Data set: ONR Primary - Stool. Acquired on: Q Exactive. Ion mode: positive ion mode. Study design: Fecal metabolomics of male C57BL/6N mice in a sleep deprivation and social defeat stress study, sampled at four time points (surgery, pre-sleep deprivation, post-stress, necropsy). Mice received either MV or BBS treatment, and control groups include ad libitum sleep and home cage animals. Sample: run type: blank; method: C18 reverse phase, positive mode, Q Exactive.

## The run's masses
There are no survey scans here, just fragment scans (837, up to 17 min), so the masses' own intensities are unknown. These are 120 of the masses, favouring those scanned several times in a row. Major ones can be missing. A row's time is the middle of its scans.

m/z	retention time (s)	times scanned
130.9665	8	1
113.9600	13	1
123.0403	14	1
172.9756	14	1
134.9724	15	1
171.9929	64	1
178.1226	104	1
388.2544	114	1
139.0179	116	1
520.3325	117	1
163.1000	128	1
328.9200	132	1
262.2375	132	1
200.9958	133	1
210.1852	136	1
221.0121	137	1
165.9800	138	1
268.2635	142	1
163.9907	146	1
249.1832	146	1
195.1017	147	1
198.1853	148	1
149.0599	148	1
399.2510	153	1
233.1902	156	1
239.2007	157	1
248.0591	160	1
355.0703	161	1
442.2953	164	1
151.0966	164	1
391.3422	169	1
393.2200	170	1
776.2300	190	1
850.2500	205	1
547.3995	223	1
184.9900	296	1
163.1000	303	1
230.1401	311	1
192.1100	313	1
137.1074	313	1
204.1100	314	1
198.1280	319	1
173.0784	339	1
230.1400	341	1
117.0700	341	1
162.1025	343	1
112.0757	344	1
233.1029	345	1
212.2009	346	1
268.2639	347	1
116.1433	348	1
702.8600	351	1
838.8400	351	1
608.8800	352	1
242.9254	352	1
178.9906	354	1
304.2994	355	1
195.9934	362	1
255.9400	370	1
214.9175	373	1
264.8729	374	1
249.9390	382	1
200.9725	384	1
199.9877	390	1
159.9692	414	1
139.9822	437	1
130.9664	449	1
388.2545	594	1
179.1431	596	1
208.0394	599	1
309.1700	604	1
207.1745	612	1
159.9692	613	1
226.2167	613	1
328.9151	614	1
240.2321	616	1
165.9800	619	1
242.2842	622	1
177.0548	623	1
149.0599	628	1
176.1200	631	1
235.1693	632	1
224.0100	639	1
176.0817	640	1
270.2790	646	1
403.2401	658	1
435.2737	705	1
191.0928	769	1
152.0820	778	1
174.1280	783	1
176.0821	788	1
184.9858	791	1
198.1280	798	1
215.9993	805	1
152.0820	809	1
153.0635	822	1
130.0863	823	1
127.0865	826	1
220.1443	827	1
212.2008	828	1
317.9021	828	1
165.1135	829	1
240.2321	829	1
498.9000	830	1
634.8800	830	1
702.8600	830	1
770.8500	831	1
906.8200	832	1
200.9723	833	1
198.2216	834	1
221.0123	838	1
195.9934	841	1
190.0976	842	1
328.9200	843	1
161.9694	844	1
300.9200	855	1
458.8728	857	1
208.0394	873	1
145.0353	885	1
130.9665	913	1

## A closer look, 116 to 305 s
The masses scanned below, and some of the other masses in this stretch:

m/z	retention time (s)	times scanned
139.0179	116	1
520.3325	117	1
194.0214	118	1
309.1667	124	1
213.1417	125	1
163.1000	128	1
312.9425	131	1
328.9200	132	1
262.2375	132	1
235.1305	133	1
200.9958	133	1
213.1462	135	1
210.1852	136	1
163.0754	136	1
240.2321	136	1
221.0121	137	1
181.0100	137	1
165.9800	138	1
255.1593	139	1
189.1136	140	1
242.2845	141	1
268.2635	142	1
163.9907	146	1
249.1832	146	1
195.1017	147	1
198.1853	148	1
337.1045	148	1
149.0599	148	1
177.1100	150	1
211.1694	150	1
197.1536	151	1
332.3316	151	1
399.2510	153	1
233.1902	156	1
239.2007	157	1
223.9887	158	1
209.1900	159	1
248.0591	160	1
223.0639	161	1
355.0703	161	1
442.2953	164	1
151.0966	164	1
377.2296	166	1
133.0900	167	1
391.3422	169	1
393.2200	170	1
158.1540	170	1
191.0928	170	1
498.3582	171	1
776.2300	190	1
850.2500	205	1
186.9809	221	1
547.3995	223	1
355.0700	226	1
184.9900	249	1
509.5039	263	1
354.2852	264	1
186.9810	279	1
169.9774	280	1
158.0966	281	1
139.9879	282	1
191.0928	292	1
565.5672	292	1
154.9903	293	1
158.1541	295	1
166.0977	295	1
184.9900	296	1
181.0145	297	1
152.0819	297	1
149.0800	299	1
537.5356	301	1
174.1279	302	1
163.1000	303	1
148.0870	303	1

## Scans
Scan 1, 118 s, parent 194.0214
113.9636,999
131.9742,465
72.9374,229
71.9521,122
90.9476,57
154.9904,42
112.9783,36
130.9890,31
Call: Reads as inorganic or metal-containing ion.

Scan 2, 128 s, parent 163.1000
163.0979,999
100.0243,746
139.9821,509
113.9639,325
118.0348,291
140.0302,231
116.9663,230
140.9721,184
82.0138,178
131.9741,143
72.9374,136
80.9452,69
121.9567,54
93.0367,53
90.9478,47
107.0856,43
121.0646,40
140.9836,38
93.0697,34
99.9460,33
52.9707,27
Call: Formula: undetermined. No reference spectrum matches.

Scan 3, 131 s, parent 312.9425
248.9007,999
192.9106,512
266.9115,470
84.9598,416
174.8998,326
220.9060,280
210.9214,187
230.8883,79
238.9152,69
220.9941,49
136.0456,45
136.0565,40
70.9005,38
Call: Reads as inorganic or metal-containing ion.

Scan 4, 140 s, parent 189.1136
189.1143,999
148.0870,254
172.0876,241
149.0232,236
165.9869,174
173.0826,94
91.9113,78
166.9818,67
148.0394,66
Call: The ion is C10H13N4+.

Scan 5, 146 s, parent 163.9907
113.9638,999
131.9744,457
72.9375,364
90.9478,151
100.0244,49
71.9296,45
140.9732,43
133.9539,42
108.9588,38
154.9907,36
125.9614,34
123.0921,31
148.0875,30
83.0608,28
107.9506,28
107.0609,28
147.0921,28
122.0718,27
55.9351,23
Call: Reads as inorganic or metal-containing ion.

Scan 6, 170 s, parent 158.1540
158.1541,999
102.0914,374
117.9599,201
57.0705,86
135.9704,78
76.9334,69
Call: Likely formula C9H19NO ([M+H]+, ion C9H20NO+).
Possible structures for C9H19NO [M+H]+ (probability): N,N-dibutylformamide, CCCCN(C=O)CCCC, p=42%; N-tert-butyl-2,2-dimethylpropanamide, CC(C)(C)NC(=O)C(C)(C)C, p=6%; something else, p=52%
Peak formulas, by exact mass: m/z 57.0705 C4H9+; m/z 102.0914 C5H12NO+ loss of C4H8; m/z 158.1541 C9H20NO+ precursor

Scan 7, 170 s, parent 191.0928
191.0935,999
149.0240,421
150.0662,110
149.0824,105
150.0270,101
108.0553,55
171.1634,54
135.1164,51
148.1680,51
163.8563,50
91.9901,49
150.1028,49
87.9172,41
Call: Tentative composition C9H11N4O+. This scan alone may not settle the call.

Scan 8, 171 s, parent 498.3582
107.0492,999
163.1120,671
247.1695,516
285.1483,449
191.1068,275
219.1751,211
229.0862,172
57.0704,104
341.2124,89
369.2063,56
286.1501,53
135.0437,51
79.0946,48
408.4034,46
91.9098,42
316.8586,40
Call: Likely formula C31H44O4 ([M+NH4]+, ion C31H48NO4+).
Peak formulas, by exact mass: m/z 57.0704 C4H9+; m/z 107.0492 C7H7O+; m/z 135.0437 C8H7O2+; m/z 163.1120 C11H15O+; m/z 191.1068 C12H15O2+; m/z 219.1751 C15H23O+; m/z 229.0862 C14H13O3+; m/z 247.1695 C16H23O2+; m/z 285.1483 C18H21O3+; m/z 341.2124 C22H29O3+; m/z 369.2063 C23H29O4+

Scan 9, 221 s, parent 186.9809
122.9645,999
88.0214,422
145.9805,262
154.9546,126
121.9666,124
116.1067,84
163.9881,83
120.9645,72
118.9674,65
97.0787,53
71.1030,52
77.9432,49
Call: Precursor loses CH4O to 154.9546, CH2O2 + H2O to 122.9645. Formula: undetermined. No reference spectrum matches.

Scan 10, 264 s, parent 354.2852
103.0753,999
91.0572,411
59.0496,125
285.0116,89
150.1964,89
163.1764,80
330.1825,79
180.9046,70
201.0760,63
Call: Formula: undetermined. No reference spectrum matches.

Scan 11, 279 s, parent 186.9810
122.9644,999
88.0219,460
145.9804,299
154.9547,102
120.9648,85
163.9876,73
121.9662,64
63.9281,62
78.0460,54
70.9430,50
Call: Precursor loses CH4O to 154.9547, CH2O2 + H2O to 122.9644. Formula: undetermined. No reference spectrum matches.

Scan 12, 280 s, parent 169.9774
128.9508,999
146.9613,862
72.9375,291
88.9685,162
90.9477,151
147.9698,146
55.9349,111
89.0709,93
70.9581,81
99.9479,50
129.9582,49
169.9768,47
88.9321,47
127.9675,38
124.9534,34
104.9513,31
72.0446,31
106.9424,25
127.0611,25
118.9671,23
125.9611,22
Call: Reads as inorganic or metal-containing ion.

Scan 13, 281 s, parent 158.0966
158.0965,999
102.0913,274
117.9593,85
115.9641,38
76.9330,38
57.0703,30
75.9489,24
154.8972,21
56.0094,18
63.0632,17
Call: Formula: undetermined. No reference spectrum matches.

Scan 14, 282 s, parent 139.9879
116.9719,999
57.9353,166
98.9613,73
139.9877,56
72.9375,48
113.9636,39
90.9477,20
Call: Reads as inorganic or metal-containing ion.

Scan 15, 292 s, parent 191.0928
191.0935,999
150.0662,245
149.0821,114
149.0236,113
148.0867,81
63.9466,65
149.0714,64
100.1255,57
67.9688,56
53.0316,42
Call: Tentative composition C9H11N4O+.
Peak formulas, by exact mass: m/z 148.0867 C8H10N3+ loss of HNCO; m/z 149.0714 C8H9N2O+ loss of CH2N2; m/z 149.0821 C7H9N4+ loss of C2H2O; m/z 150.0662 C7H8N3O+ loss of C2H3N; m/z 191.0935 C9H11N4O+ precursor

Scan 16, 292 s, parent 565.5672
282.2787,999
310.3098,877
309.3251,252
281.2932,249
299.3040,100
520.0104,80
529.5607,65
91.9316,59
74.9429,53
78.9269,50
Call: [M+H]+ of C36H72N2O2; a weak lead is N-[2-(hexadecanoylamino)ethyl]octadecanamide, CCCCCCCCCCCCCCCCCC(=O)NCCNC(=O)CCCCCCCCCCCCCCC or something close to it.
Possible structures for C36H72N2O2 [M+H]+ (probability): N-[2-(hexadecanoylamino)ethyl]octadecanamide, CCCCCCCCCCCCCCCCCC(=O)NCCNC(=O)CCCCCCCCCCCCCCC, p=48%; something else, p=52%
Peak formulas, by exact mass: m/z 282.2787 C18H36NO+; m/z 309.3251 C20H41N2+; m/z 310.3098 C20H40NO+

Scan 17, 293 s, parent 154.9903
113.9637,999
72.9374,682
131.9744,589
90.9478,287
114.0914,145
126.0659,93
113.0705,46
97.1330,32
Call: Reads as inorganic or metal-containing ion.

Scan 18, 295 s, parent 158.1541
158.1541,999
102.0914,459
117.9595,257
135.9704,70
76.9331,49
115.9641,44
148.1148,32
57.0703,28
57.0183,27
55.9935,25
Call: Likely formula C9H19NO ([M+H]+, ion C9H20NO+).
Peak formulas, by exact mass: m/z 57.0703 C4H9+; m/z 102.0914 C5H12NO+ loss of C4H8; m/z 158.1541 C9H20NO+ precursor

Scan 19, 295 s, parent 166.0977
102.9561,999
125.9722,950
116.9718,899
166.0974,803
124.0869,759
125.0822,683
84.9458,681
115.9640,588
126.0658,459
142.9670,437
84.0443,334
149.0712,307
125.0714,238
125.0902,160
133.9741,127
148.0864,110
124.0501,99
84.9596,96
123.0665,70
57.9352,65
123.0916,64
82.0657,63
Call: Tentative composition C8H12N3O+. This scan alone may not settle the call. Some main peaks are unassigned, so the spectrum may be mixed.

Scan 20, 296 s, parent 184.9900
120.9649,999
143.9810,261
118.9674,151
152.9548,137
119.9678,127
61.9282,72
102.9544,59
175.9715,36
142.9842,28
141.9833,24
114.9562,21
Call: Reads as inorganic or metal-containing ion.

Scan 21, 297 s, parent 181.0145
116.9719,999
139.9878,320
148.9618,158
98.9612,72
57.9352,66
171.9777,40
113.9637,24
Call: Reads as inorganic or metal-containing ion.

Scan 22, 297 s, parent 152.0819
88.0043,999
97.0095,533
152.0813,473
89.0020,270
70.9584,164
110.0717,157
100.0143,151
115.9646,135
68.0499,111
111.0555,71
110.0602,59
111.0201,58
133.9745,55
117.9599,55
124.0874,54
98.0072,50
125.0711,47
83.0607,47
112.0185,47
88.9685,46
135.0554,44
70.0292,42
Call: Tentative composition C7H10N3O+.

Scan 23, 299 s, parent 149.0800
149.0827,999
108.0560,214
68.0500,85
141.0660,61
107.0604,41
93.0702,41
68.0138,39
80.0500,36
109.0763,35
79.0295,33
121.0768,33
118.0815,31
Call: Formula: undetermined. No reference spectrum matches.

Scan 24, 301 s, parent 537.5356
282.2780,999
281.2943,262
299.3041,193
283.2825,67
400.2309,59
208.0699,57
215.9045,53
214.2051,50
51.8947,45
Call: [M+H]+ of C34H68N2O2; a weak lead is N-[2-(hexadecanoylamino)ethyl]hexadecanamide, CCCCCCCCCCCCCCCC(=O)NCCNC(=O)CCCCCCCCCCCCCCC or something close to it. Likely class: Fatty Acyls.
Possible structures for C34H68N2O2 [M+H]+ (probability): N-[2-(hexadecanoylamino)ethyl]hexadecanamide, CCCCCCCCCCCCCCCC(=O)NCCNC(=O)CCCCCCCCCCCCCCC, p=45%; something else, p=55%
Peak formulas, by exact mass: m/z 281.2943 C18H37N2+; m/z 282.2780 C18H36NO+; m/z 299.3041 C18H39N2O+

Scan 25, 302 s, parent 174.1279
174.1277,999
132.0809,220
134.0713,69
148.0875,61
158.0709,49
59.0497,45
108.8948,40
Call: Tentative composition C12H16N+.

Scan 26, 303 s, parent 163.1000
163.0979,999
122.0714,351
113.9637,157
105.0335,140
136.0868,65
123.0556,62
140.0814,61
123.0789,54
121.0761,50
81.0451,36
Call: Tentative composition C8H11N4+.
Peak formulas, by exact mass: m/z 81.0451 C4H5N2+ loss of C4H6N2; m/z 121.0761 C7H9N2+ loss of CH2N2; m/z 122.0714 C6H8N3+ loss of C2H3N; m/z 123.0789 C6H9N3+•; m/z 136.0868 C7H10N3+ loss of HCN; m/z 163.0979 C8H11N4+ precursor

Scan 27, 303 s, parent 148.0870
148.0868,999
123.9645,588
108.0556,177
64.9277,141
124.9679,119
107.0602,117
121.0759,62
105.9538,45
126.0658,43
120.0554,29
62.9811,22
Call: Likely formula C8H9N3 ([M+H]+, ion C8H10N3+).

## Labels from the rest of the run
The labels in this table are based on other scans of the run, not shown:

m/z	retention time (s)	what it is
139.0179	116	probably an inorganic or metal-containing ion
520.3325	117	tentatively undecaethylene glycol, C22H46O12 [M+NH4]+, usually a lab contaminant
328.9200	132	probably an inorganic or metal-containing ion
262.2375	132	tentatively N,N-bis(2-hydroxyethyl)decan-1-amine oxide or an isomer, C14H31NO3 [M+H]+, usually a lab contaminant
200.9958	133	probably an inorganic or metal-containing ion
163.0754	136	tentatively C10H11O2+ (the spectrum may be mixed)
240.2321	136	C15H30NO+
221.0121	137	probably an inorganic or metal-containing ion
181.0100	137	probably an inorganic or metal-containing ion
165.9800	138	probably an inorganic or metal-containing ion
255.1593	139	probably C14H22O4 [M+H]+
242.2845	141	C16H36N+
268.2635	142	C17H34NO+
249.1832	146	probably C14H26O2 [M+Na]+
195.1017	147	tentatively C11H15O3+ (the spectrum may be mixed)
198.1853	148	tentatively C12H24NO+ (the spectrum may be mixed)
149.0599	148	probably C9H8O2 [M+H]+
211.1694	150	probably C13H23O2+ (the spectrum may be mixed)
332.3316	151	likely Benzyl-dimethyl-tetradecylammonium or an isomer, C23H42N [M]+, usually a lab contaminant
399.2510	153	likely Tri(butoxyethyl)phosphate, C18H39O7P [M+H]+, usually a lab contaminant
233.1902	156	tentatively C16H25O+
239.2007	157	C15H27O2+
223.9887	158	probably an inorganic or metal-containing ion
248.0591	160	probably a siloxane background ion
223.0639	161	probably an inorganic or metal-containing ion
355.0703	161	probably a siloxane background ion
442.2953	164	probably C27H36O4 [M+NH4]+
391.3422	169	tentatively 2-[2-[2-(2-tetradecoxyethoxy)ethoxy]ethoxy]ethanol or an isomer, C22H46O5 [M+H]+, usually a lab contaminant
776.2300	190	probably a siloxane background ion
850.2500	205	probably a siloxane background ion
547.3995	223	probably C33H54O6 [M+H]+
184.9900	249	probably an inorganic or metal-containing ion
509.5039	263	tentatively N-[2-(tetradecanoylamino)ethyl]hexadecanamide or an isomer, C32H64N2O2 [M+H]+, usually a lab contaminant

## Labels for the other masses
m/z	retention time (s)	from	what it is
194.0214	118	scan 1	probably an inorganic or metal-containing ion
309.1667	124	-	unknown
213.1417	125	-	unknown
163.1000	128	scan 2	unknown
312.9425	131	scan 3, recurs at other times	probably an inorganic or metal-containing ion (perhaps background, or a peak's tail)
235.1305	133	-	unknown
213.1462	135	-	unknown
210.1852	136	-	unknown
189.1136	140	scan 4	probably C10H13N4+
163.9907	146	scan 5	probably an inorganic or metal-containing ion
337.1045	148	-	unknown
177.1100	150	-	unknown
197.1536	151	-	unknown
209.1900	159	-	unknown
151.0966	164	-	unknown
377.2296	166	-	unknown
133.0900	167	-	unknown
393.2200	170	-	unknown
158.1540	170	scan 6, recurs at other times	probably C9H19NO [M+H]+ (perhaps background, or a peak's tail)
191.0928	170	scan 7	tentatively C9H11N4O+
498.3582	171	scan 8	probably C31H44O4 [M+NH4]+
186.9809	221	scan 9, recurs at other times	unknown (perhaps background, or a peak's tail)
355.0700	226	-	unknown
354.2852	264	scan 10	unknown
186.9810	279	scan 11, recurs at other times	unknown (perhaps background, or a peak's tail)
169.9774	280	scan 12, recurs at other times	probably an inorganic or metal-containing ion (perhaps background, or a peak's tail)
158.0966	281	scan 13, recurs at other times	unknown (perhaps background, or a peak's tail)
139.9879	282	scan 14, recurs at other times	probably an inorganic or metal-containing ion (perhaps background, or a peak's tail)
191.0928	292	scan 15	tentatively C9H11N4O+
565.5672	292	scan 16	tentatively N-[2-(hexadecanoylamino)ethyl]octadecanamide or an isomer, C36H72N2O2 [M+H]+, usually a lab contaminant
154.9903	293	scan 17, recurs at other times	probably an inorganic or metal-containing ion (perhaps background, or a peak's tail)
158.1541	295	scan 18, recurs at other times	probably C9H19NO [M+H]+ (perhaps background, or a peak's tail)
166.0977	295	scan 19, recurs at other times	tentatively C8H12N3O+ (the spectrum may be mixed) (perhaps background, or a peak's tail)
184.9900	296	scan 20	probably an inorganic or metal-containing ion
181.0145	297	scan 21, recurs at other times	probably an inorganic or metal-containing ion (perhaps background, or a peak's tail)
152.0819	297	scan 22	tentatively C7H10N3O+
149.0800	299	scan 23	unknown
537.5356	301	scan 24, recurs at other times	tentatively N-[2-(hexadecanoylamino)ethyl]hexadecanamide or an isomer, C34H68N2O2 [M+H]+, usually a lab contaminant (perhaps background, or a peak's tail)
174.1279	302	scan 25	tentatively C12H16N+
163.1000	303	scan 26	tentatively C8H11N4+
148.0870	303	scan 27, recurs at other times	probably C8H9N3 [M+H]+ (perhaps background, or a peak's tail)